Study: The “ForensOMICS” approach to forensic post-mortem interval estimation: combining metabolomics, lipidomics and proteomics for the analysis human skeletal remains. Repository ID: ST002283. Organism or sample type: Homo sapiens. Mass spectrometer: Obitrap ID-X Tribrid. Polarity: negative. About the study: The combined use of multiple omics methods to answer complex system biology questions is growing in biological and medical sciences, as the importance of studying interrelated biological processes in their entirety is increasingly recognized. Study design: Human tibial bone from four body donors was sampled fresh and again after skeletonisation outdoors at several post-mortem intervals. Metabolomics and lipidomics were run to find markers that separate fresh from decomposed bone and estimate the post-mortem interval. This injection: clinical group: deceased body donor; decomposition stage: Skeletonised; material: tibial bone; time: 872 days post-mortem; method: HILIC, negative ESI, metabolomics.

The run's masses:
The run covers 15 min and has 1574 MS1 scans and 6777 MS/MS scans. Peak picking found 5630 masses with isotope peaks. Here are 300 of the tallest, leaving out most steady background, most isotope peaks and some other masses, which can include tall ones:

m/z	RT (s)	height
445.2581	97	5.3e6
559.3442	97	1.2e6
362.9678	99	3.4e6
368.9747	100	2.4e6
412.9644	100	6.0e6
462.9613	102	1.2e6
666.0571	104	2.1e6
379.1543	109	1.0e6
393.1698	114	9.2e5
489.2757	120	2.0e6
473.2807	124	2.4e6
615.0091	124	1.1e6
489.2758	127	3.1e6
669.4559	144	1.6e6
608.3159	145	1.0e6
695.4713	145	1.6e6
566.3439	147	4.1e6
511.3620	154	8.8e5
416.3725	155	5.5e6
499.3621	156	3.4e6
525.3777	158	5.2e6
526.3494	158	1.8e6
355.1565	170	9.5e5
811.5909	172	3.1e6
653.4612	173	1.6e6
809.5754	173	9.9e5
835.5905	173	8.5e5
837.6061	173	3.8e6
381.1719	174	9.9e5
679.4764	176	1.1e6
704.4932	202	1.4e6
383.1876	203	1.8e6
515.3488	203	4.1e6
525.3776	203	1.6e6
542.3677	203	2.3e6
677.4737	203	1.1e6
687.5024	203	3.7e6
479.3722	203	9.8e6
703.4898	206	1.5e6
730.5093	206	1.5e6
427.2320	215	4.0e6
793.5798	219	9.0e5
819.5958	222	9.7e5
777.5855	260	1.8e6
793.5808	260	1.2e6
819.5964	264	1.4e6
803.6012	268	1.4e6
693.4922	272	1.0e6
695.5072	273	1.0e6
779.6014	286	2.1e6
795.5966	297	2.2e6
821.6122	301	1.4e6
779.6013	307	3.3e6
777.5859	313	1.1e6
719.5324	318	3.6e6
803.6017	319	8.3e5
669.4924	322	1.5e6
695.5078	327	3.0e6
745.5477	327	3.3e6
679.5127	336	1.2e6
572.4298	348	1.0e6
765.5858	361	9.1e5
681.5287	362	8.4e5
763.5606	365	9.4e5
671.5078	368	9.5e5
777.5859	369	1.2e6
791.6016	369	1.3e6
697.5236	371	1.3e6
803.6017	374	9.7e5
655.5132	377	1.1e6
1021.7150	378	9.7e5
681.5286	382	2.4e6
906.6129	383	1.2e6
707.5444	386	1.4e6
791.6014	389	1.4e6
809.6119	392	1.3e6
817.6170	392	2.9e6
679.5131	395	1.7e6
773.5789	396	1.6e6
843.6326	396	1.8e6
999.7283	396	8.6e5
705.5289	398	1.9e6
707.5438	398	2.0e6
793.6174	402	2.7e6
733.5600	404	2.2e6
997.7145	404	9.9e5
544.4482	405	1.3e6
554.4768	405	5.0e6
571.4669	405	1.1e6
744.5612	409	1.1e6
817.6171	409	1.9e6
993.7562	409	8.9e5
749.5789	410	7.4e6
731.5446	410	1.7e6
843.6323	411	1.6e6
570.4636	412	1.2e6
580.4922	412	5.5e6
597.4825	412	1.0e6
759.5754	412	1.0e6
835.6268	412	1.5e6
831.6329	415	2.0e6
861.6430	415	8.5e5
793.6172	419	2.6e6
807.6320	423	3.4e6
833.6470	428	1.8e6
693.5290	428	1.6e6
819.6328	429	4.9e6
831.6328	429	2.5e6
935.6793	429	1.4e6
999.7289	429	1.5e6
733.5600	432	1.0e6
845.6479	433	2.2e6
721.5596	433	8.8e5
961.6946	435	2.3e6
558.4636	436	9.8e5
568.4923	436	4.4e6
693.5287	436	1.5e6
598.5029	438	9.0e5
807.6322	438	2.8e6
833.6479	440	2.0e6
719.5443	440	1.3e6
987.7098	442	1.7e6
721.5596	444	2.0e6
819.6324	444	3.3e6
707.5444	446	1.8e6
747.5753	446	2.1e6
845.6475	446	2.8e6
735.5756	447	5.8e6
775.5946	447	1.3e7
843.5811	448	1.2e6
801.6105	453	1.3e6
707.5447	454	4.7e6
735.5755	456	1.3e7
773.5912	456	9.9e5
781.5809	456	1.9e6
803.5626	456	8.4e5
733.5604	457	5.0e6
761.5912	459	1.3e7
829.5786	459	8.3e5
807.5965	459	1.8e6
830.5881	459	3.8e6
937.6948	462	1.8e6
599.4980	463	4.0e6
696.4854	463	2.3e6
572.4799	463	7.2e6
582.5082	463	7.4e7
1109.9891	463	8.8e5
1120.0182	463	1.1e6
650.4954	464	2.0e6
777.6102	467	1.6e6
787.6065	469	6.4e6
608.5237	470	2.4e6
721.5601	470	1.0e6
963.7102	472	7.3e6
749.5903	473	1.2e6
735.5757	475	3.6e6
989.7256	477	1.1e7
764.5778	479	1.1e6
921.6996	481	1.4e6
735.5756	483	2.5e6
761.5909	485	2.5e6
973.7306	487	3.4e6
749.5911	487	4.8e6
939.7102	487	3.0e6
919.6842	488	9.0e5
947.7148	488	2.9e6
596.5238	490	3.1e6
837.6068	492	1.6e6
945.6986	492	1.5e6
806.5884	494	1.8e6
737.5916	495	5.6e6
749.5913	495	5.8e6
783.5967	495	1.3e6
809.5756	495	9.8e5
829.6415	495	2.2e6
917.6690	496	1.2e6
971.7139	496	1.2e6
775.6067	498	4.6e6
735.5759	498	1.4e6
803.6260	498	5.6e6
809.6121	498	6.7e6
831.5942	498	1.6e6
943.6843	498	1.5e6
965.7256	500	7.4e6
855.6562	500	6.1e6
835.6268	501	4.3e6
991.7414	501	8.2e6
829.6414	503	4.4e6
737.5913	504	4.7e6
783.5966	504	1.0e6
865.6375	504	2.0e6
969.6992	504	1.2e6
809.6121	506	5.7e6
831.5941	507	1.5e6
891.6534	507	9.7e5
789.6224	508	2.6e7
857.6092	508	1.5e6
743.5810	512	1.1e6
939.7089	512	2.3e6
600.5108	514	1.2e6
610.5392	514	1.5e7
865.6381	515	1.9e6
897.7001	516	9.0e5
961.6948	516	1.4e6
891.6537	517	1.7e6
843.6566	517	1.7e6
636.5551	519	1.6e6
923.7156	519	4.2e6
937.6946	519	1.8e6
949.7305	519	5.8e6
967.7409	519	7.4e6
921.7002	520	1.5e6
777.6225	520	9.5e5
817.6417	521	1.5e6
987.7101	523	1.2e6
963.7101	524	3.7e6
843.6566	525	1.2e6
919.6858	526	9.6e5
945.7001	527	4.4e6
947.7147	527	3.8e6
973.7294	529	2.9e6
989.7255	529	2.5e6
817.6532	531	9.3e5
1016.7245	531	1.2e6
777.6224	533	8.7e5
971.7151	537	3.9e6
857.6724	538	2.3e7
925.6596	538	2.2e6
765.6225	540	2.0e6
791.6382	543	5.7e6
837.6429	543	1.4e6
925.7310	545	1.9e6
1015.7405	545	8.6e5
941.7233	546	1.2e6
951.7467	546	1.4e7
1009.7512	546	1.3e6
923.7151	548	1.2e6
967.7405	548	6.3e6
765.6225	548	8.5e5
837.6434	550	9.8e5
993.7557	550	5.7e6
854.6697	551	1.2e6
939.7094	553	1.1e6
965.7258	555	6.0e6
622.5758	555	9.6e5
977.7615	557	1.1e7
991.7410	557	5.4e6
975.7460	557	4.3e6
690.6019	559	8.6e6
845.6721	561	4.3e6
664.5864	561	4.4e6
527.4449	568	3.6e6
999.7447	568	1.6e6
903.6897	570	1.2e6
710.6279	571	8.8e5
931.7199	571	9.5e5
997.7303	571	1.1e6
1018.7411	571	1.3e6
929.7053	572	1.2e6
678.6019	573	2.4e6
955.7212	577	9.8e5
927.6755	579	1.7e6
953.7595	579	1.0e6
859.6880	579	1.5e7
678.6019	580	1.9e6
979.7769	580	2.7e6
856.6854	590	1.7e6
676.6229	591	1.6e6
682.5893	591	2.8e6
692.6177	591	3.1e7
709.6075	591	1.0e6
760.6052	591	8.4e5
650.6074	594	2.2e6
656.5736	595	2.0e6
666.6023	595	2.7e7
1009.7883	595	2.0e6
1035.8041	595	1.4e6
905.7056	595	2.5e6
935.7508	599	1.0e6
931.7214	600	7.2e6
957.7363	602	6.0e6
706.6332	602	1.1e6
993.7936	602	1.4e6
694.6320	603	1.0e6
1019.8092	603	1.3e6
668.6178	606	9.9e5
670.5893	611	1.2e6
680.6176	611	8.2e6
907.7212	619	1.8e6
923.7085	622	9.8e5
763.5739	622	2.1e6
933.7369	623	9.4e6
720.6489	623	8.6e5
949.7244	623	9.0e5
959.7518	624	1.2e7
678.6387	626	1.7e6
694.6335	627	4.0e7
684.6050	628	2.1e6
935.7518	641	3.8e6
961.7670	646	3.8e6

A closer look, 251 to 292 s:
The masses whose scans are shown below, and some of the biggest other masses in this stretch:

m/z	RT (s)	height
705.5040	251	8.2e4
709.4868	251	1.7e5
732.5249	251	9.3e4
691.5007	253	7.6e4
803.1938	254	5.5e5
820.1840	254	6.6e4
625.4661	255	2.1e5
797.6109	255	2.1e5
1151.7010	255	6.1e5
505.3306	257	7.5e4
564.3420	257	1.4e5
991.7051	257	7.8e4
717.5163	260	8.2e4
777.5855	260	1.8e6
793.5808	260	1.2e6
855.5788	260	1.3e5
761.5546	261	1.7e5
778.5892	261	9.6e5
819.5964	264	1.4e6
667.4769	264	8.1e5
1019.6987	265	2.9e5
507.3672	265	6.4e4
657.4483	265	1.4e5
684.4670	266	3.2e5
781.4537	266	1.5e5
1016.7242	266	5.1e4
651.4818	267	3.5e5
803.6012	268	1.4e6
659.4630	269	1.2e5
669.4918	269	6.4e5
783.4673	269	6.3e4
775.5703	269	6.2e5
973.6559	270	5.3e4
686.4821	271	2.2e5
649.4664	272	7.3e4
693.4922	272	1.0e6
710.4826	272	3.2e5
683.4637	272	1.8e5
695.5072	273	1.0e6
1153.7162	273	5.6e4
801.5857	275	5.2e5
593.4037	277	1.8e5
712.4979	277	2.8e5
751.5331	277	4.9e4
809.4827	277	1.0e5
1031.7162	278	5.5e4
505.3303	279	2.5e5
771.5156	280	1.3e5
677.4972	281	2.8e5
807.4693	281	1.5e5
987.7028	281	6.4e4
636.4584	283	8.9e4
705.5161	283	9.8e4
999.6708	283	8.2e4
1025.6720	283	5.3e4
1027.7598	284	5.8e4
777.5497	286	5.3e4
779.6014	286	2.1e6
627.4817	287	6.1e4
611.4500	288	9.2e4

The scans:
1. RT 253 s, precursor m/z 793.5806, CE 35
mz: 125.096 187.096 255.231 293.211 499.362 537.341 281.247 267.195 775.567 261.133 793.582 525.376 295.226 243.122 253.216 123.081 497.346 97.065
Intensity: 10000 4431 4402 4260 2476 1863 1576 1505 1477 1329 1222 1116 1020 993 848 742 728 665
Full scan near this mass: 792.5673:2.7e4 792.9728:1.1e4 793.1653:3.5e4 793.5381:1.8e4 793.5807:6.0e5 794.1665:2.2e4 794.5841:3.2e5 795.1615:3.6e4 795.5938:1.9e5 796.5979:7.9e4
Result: Composition C46H81O10-; not identified further. Likely class: Glycerolipids.
Assigned peaks:
97.065: C6H9O-
123.081: C8H11O-
125.096: C8H13O-
187.096: C9H15O4-
243.122: C12H19O5-
253.216: C16H29O2-
255.231: C16H31O2-
261.133: C12H21O6-
267.195: C16H27O3-
281.247: C18H33O2-
293.211: C18H29O3-
295.226: C18H31O3-
497.346: C28H49O7-
499.362: C28H51O7-
525.376: C30H53O7-
537.341: C30H49O8-
775.567: C46H79O9- (H2O lost)
793.582: C46H81O10- precursor

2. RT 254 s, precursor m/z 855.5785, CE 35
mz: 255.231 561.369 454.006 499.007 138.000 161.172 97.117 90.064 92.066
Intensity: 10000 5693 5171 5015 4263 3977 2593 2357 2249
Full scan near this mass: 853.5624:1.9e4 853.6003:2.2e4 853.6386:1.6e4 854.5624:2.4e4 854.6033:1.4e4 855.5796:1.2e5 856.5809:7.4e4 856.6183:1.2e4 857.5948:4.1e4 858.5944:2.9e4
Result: Ion formula probably C48H84ClO10-. Another ion of the same compound would help confirm this.

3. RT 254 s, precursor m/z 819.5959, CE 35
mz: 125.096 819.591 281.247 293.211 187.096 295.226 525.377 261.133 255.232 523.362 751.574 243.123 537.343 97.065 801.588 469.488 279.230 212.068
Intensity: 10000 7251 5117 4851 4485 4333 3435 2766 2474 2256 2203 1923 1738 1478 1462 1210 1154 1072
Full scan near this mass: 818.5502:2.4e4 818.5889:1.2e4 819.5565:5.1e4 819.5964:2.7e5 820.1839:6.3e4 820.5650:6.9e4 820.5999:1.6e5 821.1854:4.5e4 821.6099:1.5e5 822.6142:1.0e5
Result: Composition C48H83O10-; not identified further. Likely class: Glycerolipids.
Assigned peaks:
97.065: C6H9O-
125.096: C8H13O-
187.096: C9H15O4-
243.123: C12H19O5-
255.232: C16H31O2-
261.133: C12H21O6-
279.230: C18H31O2-
281.247: C18H33O2-
293.211: C18H29O3-
295.226: C18H31O3-
523.362: C30H51O7-
525.377: C30H53O7-
537.343: C30H49O8-
751.574: C44H79O9- (C4H4O lost)
801.588: C48H81O9- (H2O lost)
819.591: C48H83O10- precursor

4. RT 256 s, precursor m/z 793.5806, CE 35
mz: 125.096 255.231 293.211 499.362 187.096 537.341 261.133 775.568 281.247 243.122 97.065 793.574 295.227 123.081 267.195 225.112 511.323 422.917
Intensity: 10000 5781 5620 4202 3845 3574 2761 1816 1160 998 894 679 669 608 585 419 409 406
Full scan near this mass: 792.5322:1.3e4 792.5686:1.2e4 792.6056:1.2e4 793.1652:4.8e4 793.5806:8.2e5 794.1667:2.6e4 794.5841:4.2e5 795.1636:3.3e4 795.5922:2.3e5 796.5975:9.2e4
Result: Composition C46H81O10-; not identified further. Likely class: Glycerolipids.
Assigned peaks:
97.065: C6H9O-
123.081: C8H11O-
125.096: C8H13O-
187.096: C9H15O4-
225.112: C12H17O4-
243.122: C12H19O5-
255.231: C16H31O2-
261.133: C12H21O6-
267.195: C16H27O3-
281.247: C18H33O2-
293.211: C18H29O3-
295.227: C18H31O3-
499.362: C28H51O7-
511.323: C28H47O8-
537.341: C30H49O8-
775.568: C46H79O9- (H2O lost)
793.574: C46H81O10- precursor

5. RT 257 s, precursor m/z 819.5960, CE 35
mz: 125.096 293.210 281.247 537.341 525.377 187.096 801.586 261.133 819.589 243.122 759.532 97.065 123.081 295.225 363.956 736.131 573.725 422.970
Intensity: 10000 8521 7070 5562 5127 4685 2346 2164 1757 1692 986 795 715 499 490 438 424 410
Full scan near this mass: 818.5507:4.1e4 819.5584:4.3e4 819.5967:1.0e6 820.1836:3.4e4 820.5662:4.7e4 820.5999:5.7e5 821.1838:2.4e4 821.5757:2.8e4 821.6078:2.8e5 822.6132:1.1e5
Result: Composition C48H83O10-; not identified further. Likely class: Glycerolipids.
Assigned peaks:
97.065: C6H9O-
123.081: C8H11O-
125.096: C8H13O-
187.096: C9H15O4-
243.122: C12H19O5-
261.133: C12H21O6-
281.247: C18H33O2-
293.210: C18H29O3-
295.225: C18H31O3-
525.377: C30H53O7-
537.341: C30H49O8-
759.532: C45H75O9- (C3H8O lost)
801.586: C48H81O9- (H2O lost)
819.589: C48H83O10- precursor

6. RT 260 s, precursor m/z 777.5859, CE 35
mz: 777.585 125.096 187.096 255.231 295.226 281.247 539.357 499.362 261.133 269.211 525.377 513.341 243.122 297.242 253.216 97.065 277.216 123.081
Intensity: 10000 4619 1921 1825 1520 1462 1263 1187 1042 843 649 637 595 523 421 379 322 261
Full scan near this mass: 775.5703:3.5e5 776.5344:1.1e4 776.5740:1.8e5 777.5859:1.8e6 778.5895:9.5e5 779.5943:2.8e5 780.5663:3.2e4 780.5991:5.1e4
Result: Ion formula probably C46H81O9-.
Assigned peaks:
97.065: C6H9O-
123.081: C8H11O-
125.096: C8H13O-
187.096: C9H15O4-
243.122: C12H19O5-
253.216: C16H29O2-
255.231: C16H31O2-
261.133: C12H21O6-
269.211: C16H29O3-
277.216: C18H29O2-
281.247: C18H33O2-
295.226: C18H31O3-
297.242: C18H33O3-
499.362: C28H51O7-
513.341: C28H49O8-
525.377: C30H53O7-
539.357: C30H51O8-
777.585: C46H81O9- precursor

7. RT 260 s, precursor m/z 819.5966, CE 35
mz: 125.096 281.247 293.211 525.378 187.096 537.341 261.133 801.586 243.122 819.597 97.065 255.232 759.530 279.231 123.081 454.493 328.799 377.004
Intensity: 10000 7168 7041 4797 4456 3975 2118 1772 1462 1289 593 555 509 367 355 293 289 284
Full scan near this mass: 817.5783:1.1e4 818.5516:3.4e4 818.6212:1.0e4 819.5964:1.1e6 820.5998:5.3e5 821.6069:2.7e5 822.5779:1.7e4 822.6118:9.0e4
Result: Composition C48H83O10-; not identified further. Likely class: Glycerolipids.
Assigned peaks:
97.065: C6H9O-
125.096: C8H13O-
187.096: C9H15O4-
243.122: C12H19O5-
255.232: C16H31O2-
261.133: C12H21O6-
281.247: C18H33O2-
293.211: C18H29O3-
525.378: C30H53O7-
537.341: C30H49O8-
801.586: C48H81O9- (H2O lost)
819.597: C48H83O10- precursor

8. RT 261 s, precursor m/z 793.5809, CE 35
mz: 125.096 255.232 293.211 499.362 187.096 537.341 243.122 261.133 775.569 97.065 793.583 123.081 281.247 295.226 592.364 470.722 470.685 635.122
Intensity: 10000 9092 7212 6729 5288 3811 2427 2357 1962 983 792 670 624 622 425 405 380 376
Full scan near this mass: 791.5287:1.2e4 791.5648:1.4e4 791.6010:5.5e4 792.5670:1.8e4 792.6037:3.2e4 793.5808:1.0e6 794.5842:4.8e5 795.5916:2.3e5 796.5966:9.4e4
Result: Composition C46H81O10-; not identified further. Likely class: Glycerolipids.
Assigned peaks:
97.065: C6H9O-
123.081: C8H11O-
125.096: C8H13O-
187.096: C9H15O4-
243.122: C12H19O5-
255.232: C16H31O2-
261.133: C12H21O6-
281.247: C18H33O2-
293.211: C18H29O3-
295.226: C18H31O3-
499.362: C28H51O7-
537.341: C30H49O8-
775.569: C46H79O9- (H2O lost)
793.583: C46H81O10- precursor

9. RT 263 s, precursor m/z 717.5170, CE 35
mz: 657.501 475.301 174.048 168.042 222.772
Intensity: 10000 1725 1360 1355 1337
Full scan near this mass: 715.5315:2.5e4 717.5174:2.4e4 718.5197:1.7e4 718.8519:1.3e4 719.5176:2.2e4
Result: Lipid: SM 32:2;O2 (C37H73N2O6P, [M+HCOO]-).
Assigned peaks:
168.042: C4H11NO4P-

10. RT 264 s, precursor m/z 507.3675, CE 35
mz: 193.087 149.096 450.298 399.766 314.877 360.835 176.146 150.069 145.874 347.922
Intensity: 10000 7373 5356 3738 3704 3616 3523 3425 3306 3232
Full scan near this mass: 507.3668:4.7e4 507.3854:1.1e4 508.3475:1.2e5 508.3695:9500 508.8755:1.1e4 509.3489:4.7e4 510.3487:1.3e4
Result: Ion C30H51O6-, likely [M-H]- of C30H52O6; structure open. A better scan would help confirm this.
Assigned peaks:
149.096: C10H13O-
193.087: C11H13O3-

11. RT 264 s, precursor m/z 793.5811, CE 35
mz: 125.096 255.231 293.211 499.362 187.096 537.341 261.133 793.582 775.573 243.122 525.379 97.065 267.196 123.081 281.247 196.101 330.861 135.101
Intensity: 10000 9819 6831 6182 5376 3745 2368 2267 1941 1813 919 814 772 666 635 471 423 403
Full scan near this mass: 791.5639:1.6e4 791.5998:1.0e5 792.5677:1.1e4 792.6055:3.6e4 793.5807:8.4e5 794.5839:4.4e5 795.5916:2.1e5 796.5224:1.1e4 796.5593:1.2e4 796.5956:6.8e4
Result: Composition C46H81O10-; not identified further. Likely class: Glycerolipids.
Assigned peaks:
97.065: C6H9O-
123.081: C8H11O-
125.096: C8H13O-
135.101: C6H15O3-
187.096: C9H15O4-
243.122: C12H19O5-
255.231: C16H31O2-
261.133: C12H21O6-
267.196: C16H27O3-
281.247: C18H33O2-
293.211: C18H29O3-
499.362: C28H51O7-
525.379: C30H53O7-
537.341: C30H49O8-
775.573: C46H79O9- (H2O lost)
793.582: C46H81O10- precursor

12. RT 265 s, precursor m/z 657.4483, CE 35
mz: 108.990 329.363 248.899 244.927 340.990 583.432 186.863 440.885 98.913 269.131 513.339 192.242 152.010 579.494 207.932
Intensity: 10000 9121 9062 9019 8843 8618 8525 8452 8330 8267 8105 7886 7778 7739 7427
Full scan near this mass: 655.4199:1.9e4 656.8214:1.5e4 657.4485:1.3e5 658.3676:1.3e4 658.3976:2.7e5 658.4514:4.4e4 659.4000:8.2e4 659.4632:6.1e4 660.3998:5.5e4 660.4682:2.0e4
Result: Ion formula probably C37H66ClO7-. Another ion of the same compound would help confirm this. Some main peaks are unassigned, so the spectrum may be mixed.

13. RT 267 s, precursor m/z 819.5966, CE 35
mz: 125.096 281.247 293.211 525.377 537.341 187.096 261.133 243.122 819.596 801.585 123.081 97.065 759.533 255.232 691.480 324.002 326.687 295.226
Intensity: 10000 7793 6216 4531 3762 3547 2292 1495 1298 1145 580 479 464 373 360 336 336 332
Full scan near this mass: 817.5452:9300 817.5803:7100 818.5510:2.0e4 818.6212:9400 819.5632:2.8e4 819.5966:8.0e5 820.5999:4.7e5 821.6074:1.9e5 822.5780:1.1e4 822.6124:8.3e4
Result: Composition C48H83O10-; not identified further. Likely class: Glycerolipids.
Assigned peaks:
97.065: C6H9O-
123.081: C8H11O-
125.096: C8H13O-
187.096: C9H15O4-
243.122: C12H19O5-
261.133: C12H21O6-
281.247: C18H33O2-
293.211: C18H29O3-
525.377: C30H53O7-
537.341: C30H49O8-
759.533: C45H75O9- (C3H8O lost)
801.585: C48H81O9- (H2O lost)
819.596: C48H83O10- precursor

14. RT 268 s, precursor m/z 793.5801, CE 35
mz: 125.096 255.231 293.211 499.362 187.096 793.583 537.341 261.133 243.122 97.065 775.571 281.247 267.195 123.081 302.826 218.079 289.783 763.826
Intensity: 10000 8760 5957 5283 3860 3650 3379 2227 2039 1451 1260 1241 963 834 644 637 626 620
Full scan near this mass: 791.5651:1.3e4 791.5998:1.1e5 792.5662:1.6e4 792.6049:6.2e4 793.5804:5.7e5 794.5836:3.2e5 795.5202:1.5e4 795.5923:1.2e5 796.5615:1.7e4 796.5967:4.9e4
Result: Composition C46H81O10-; not identified further. Likely class: Glycerolipids.
Assigned peaks:
97.065: C6H9O-
123.081: C8H11O-
125.096: C8H13O-
187.096: C9H15O4-
243.122: C12H19O5-
255.231: C16H31O2-
261.133: C12H21O6-
267.195: C16H27O3-
281.247: C18H33O2-
293.211: C18H29O3-
499.362: C28H51O7-
537.341: C30H49O8-
775.571: C46H79O9- (H2O lost)
793.583: C46H81O10- precursor

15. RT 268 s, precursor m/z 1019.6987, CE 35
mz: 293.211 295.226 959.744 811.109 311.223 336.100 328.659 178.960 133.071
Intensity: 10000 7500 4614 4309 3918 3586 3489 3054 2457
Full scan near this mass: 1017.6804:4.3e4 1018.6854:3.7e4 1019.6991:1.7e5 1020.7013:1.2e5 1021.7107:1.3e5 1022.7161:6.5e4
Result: Ion formula probably C58H99O14-.
Assigned peaks:
293.211: C18H29O3-
295.226: C18H31O3-
311.223: C18H31O4-

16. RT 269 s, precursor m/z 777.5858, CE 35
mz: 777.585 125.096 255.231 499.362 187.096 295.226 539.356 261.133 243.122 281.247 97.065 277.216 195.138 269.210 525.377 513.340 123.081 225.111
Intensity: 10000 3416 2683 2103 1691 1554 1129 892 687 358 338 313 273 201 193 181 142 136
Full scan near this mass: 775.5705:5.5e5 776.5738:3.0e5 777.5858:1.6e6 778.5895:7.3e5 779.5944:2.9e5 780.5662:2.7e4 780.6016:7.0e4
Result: Ion formula probably C46H81O9-.
Assigned peaks:
97.065: C6H9O-
123.081: C8H11O-
125.096: C8H13O-
187.096: C9H15O4-
195.138: C12H19O2-
243.122: C12H19O5-
255.231: C16H31O2-
261.133: C12H21O6-
269.210: C16H29O3-
277.216: C18H29O2-
281.247: C18H33O2-
295.226: C18H31O3-
499.362: C28H51O7-
513.340: C28H49O8-
525.377: C30H53O7-
539.356: C30H51O8-
777.585: C46H81O9- precursor

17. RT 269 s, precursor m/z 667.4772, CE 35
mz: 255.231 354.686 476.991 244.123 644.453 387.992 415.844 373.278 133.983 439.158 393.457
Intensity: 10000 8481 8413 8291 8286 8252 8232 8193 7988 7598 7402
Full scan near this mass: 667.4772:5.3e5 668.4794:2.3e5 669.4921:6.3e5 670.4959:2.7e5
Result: Elutes with scan 12, and the two masses fit one molecule, C37H66O7, as [M+Cl]- there and [M+HCOO]- here. The ion is then C38H67O9-.

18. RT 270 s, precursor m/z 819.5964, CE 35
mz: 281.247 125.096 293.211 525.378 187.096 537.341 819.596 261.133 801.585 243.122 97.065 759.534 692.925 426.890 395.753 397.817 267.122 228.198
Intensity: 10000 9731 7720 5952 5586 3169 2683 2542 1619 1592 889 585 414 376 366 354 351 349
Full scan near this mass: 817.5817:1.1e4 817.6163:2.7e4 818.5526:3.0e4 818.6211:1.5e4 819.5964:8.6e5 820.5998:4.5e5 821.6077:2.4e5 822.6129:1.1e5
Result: Composition C48H83O10-; not identified further. Likely class: Glycerolipids.
Assigned peaks:
97.065: C6H9O-
125.096: C8H13O-
187.096: C9H15O4-
243.122: C12H19O5-
261.133: C12H21O6-
281.247: C18H33O2-
293.211: C18H29O3-
525.378: C30H53O7-
537.341: C30H49O8-
759.534: C45H75O9- (C3H8O lost)
801.585: C48H81O9- (H2O lost)
819.596: C48H83O10- precursor

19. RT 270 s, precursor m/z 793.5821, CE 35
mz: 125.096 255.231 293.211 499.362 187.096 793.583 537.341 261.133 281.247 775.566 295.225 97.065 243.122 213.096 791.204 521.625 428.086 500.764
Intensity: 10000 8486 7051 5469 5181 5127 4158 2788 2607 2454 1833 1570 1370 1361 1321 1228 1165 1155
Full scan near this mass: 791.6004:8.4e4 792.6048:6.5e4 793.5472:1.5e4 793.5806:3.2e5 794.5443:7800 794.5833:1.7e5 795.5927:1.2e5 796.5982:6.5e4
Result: Composition C46H81O10-; not identified further. Likely class: Glycerolipids.
Assigned peaks:
97.065: C6H9O-
125.096: C8H13O-
187.096: C9H15O4-
213.096: C7H17O7-
243.122: C12H19O5-
255.231: C16H31O2-
261.133: C12H21O6-
281.247: C18H33O2-
293.211: C18H29O3-
295.225: C18H31O3-
499.362: C28H51O7-
537.341: C30H49O8-
775.566: C46H79O9- (H2O lost)
793.583: C46H81O10- precursor

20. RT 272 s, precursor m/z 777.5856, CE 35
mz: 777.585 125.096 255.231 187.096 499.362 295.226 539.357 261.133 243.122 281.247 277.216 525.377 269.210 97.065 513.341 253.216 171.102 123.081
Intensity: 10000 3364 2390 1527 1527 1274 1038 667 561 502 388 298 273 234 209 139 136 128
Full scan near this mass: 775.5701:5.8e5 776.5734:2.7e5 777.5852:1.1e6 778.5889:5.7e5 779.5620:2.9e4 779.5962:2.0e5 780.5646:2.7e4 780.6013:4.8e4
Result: Ion formula probably C46H81O9-.
Assigned peaks:
97.065: C6H9O-
125.096: C8H13O-
171.102: C9H15O3-
187.096: C9H15O4-
243.122: C12H19O5-
253.216: C16H29O2-
255.231: C16H31O2-
261.133: C12H21O6-
269.210: C16H29O3-
277.216: C18H29O2-
281.247: C18H33O2-
295.226: C18H31O3-
499.362: C28H51O7-
513.341: C28H49O8-
525.377: C30H53O7-
539.357: C30H51O8-
777.585: C46H81O9- precursor

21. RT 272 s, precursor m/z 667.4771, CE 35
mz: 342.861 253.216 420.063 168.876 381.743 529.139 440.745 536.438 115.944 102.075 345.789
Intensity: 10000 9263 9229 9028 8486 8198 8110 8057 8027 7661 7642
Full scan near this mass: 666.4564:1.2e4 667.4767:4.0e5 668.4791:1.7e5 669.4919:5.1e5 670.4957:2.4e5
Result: Elutes with scan 12, and together they fit one molecule, C37H66O7, as [M+Cl]- there and [M+HCOO]- here. That would make the ion C38H67O9-.

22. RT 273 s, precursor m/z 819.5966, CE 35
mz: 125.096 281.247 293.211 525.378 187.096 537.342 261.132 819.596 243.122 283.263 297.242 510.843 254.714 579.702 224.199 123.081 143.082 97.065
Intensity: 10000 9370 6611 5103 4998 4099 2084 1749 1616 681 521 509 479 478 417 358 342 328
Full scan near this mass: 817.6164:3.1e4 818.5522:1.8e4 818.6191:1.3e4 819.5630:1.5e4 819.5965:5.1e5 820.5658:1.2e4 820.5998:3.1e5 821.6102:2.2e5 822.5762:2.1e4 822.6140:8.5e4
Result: Composition C48H83O10-; not identified further. Likely class: Glycerolipids.
Assigned peaks:
125.096: C8H13O-
187.096: C9H15O4-
243.122: C12H19O5-
261.132: C12H21O6-
281.247: C18H33O2-
283.263: C18H35O2-
293.211: C18H29O3-
297.242: C18H33O3-
525.378: C30H53O7-
537.342: C30H49O8-
819.596: C48H83O10- precursor

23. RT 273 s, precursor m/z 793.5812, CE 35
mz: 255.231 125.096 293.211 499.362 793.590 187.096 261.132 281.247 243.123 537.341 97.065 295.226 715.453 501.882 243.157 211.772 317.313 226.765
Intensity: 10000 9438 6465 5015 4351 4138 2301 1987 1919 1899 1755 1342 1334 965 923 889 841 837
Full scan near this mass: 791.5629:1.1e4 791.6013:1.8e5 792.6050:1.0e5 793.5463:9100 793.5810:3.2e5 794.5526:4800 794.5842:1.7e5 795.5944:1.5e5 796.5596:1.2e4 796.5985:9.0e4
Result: Composition C46H81O10-; not identified further. Likely class: Glycerolipids.
Assigned peaks:
97.065: C6H9O-
125.096: C8H13O-
187.096: C9H15O4-
243.123: C12H19O5-
243.157: C13H23O4-
255.231: C16H31O2-
261.132: C12H21O6-
281.247: C18H33O2-
293.211: C18H29O3-
295.226: C18H31O3-
499.362: C28H51O7-
537.341: C30H49O8-

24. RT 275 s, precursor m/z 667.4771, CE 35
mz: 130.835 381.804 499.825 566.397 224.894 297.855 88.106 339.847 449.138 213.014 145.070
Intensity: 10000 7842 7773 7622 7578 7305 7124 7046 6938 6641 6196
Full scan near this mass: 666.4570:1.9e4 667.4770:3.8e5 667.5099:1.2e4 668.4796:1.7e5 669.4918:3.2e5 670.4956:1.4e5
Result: Comes out with scan 12, and together they fit one molecule, C37H66O7, as [M+Cl]- there and [M+HCOO]- here. The ion is then C38H67O9-.

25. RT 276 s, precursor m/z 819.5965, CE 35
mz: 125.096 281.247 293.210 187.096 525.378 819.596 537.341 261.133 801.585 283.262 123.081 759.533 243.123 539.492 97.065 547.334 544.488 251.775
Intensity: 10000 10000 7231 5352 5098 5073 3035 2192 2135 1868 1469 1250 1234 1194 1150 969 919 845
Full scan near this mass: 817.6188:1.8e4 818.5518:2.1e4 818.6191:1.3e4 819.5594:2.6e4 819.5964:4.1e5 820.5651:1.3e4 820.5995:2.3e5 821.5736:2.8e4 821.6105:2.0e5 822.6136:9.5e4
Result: Composition C48H83O10-; not identified further. Likely class: Glycerolipids.
Assigned peaks:
97.065: C6H9O-
123.081: C8H11O-
125.096: C8H13O-
187.096: C9H15O4-
243.123: C12H19O5-
261.133: C12H21O6-
281.247: C18H33O2-
283.262: C18H35O2-
293.210: C18H29O3-
525.378: C30H53O7-
537.341: C30H49O8-
759.533: C45H75O9- (C3H8O lost)
801.585: C48H81O9- (H2O lost)
819.596: C48H83O10- precursor

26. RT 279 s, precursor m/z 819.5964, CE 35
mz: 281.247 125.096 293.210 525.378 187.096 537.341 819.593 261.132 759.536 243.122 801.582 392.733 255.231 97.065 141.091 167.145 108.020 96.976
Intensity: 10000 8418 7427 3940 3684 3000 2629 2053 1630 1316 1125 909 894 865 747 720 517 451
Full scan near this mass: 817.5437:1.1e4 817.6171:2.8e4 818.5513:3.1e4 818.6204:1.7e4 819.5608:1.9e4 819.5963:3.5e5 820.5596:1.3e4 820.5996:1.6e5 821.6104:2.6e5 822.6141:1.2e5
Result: Composition C48H83O10-; not identified further. Likely class: Glycerolipids.
Assigned peaks:
97.065: C6H9O-
125.096: C8H13O-
141.091: C8H13O2-
167.145: C11H19O-
187.096: C9H15O4-
243.122: C12H19O5-
255.231: C16H31O2-
261.132: C12H21O6-
281.247: C18H33O2-
293.210: C18H29O3-
525.378: C30H53O7-
537.341: C30H49O8-
759.536: C45H75O9- (C3H8O lost)
801.582: C48H81O9- (H2O lost)
819.593: C48H83O10- precursor

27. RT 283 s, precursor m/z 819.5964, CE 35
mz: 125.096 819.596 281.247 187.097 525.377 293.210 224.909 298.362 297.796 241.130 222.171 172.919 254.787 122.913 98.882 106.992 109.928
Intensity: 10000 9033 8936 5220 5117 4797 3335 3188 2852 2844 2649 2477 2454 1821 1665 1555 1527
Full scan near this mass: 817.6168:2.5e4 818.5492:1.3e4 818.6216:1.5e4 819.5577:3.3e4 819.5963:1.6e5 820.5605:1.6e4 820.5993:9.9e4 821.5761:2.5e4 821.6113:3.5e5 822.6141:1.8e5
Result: Composition C48H83O10-; not identified further. Likely class: Glycerolipids. A better scan would help confirm this.
Assigned peaks:
125.096: C8H13O-
187.097: C9H15O4-
241.130: C9H21O7-
281.247: C18H33O2-
293.210: C18H29O3-
525.377: C30H53O7-
819.596: C48H83O10- precursor

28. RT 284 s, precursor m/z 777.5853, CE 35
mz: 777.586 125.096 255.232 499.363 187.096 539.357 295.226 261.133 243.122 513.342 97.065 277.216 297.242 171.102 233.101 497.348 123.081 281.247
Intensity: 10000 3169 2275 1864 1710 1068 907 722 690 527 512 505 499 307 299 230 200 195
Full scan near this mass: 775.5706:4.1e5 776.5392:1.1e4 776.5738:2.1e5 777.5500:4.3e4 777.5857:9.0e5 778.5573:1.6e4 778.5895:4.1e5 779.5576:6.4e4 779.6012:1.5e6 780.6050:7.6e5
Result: Ion formula probably C46H81O9-.
Assigned peaks:
97.065: C6H9O-
123.081: C8H11O-
125.096: C8H13O-
171.102: C9H15O3-
187.096: C9H15O4-
233.101: C10H17O6-
243.122: C12H19O5-
255.232: C16H31O2-
261.133: C12H21O6-
277.216: C18H29O2-
281.247: C18H33O2-
295.226: C18H31O3-
297.242: C18H33O3-
497.348: C28H49O7-
499.363: C28H51O7-
513.342: C28H49O8-
539.357: C30H51O8-
777.586: C46H81O9- precursor

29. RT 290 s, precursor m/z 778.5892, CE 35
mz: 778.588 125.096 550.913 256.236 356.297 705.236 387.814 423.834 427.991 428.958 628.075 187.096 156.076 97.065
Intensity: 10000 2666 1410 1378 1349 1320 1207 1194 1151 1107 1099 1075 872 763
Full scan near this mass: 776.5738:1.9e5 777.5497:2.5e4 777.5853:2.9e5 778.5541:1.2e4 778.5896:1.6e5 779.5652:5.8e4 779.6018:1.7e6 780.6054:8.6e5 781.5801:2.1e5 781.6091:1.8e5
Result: Ion formula probably C46H81O9-. The selected precursor is its M+1 isotope peak.

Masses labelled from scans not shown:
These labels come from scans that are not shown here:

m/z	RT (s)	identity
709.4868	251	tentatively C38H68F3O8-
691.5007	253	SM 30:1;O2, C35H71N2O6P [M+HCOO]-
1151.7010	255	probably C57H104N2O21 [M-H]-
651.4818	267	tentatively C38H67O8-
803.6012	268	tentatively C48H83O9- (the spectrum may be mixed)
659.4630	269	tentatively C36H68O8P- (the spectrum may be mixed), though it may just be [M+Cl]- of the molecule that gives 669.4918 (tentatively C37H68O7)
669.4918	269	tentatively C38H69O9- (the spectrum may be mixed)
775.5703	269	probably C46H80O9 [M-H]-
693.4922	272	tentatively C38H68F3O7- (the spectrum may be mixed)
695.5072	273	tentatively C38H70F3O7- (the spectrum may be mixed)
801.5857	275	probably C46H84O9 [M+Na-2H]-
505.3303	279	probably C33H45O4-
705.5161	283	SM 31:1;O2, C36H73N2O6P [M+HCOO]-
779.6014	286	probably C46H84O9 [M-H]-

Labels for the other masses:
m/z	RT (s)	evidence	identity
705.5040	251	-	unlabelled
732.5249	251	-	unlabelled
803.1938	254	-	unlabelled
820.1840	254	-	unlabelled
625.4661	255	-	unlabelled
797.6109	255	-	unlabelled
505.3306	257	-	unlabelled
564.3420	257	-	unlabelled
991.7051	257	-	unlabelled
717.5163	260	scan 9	SM 32:2;O2, C37H73N2O6P [M+HCOO]-
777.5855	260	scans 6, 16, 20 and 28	tentatively C46H81O9-
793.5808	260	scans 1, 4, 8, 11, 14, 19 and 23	C46H81O10-
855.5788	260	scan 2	tentatively C48H84ClO10-
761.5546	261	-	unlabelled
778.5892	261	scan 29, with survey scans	probably an isotope peak of 777.5855
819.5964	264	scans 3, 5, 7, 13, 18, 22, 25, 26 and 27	C48H83O10-
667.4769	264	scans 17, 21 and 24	tentatively C38H67O9- (the spectrum may be mixed), which with 657.4483 and 684.4670 fits [M+HCOO]- of C37H66O7
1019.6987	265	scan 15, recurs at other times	tentatively C58H99O14- (perhaps background, or a peak's tail)
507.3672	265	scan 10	probably C30H52O6 [M-H]-
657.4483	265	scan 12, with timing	probably [M+Cl]- of the molecule that gives 667.4769 (tentatively C37H66O7)
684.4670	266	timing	probably [M+NO3]- of the molecule that gives 667.4769 (tentatively C37H66O7)
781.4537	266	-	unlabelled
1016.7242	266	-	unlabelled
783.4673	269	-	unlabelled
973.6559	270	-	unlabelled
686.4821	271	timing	probably [M+NO3]- of the molecule that gives 669.4918 (tentatively C37H68O7)
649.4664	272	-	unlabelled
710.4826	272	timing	probably [M+NO3]- of the molecule that gives 693.4922 (tentatively C37H67F3O5)
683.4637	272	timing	probably [M+Cl]- of the molecule that gives 693.4922 (tentatively C37H67F3O5)
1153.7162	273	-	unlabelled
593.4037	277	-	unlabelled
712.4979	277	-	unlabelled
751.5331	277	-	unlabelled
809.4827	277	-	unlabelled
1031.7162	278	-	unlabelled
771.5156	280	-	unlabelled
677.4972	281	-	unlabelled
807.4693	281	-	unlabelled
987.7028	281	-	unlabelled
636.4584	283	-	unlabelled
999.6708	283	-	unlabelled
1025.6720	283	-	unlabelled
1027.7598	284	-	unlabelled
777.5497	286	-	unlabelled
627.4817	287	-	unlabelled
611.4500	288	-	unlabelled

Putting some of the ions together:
- At 264 s, 3 masses probably come from one molecule, C37H66O7: 667.4769 [M+HCOO]-, 657.4483 [M+Cl]- and 684.4670 [M+NO3]-.
- At 269 s, 2 masses probably come from one molecule, C37H68O7: 669.4918 [M+HCOO]- and 686.4821 [M+NO3]-.
- At 272 s, 3 masses probably come from one molecule, C37H67F3O5: 693.4922 [M+HCOO]-, 683.4637 [M+Cl]- and 710.4826 [M+NO3]-.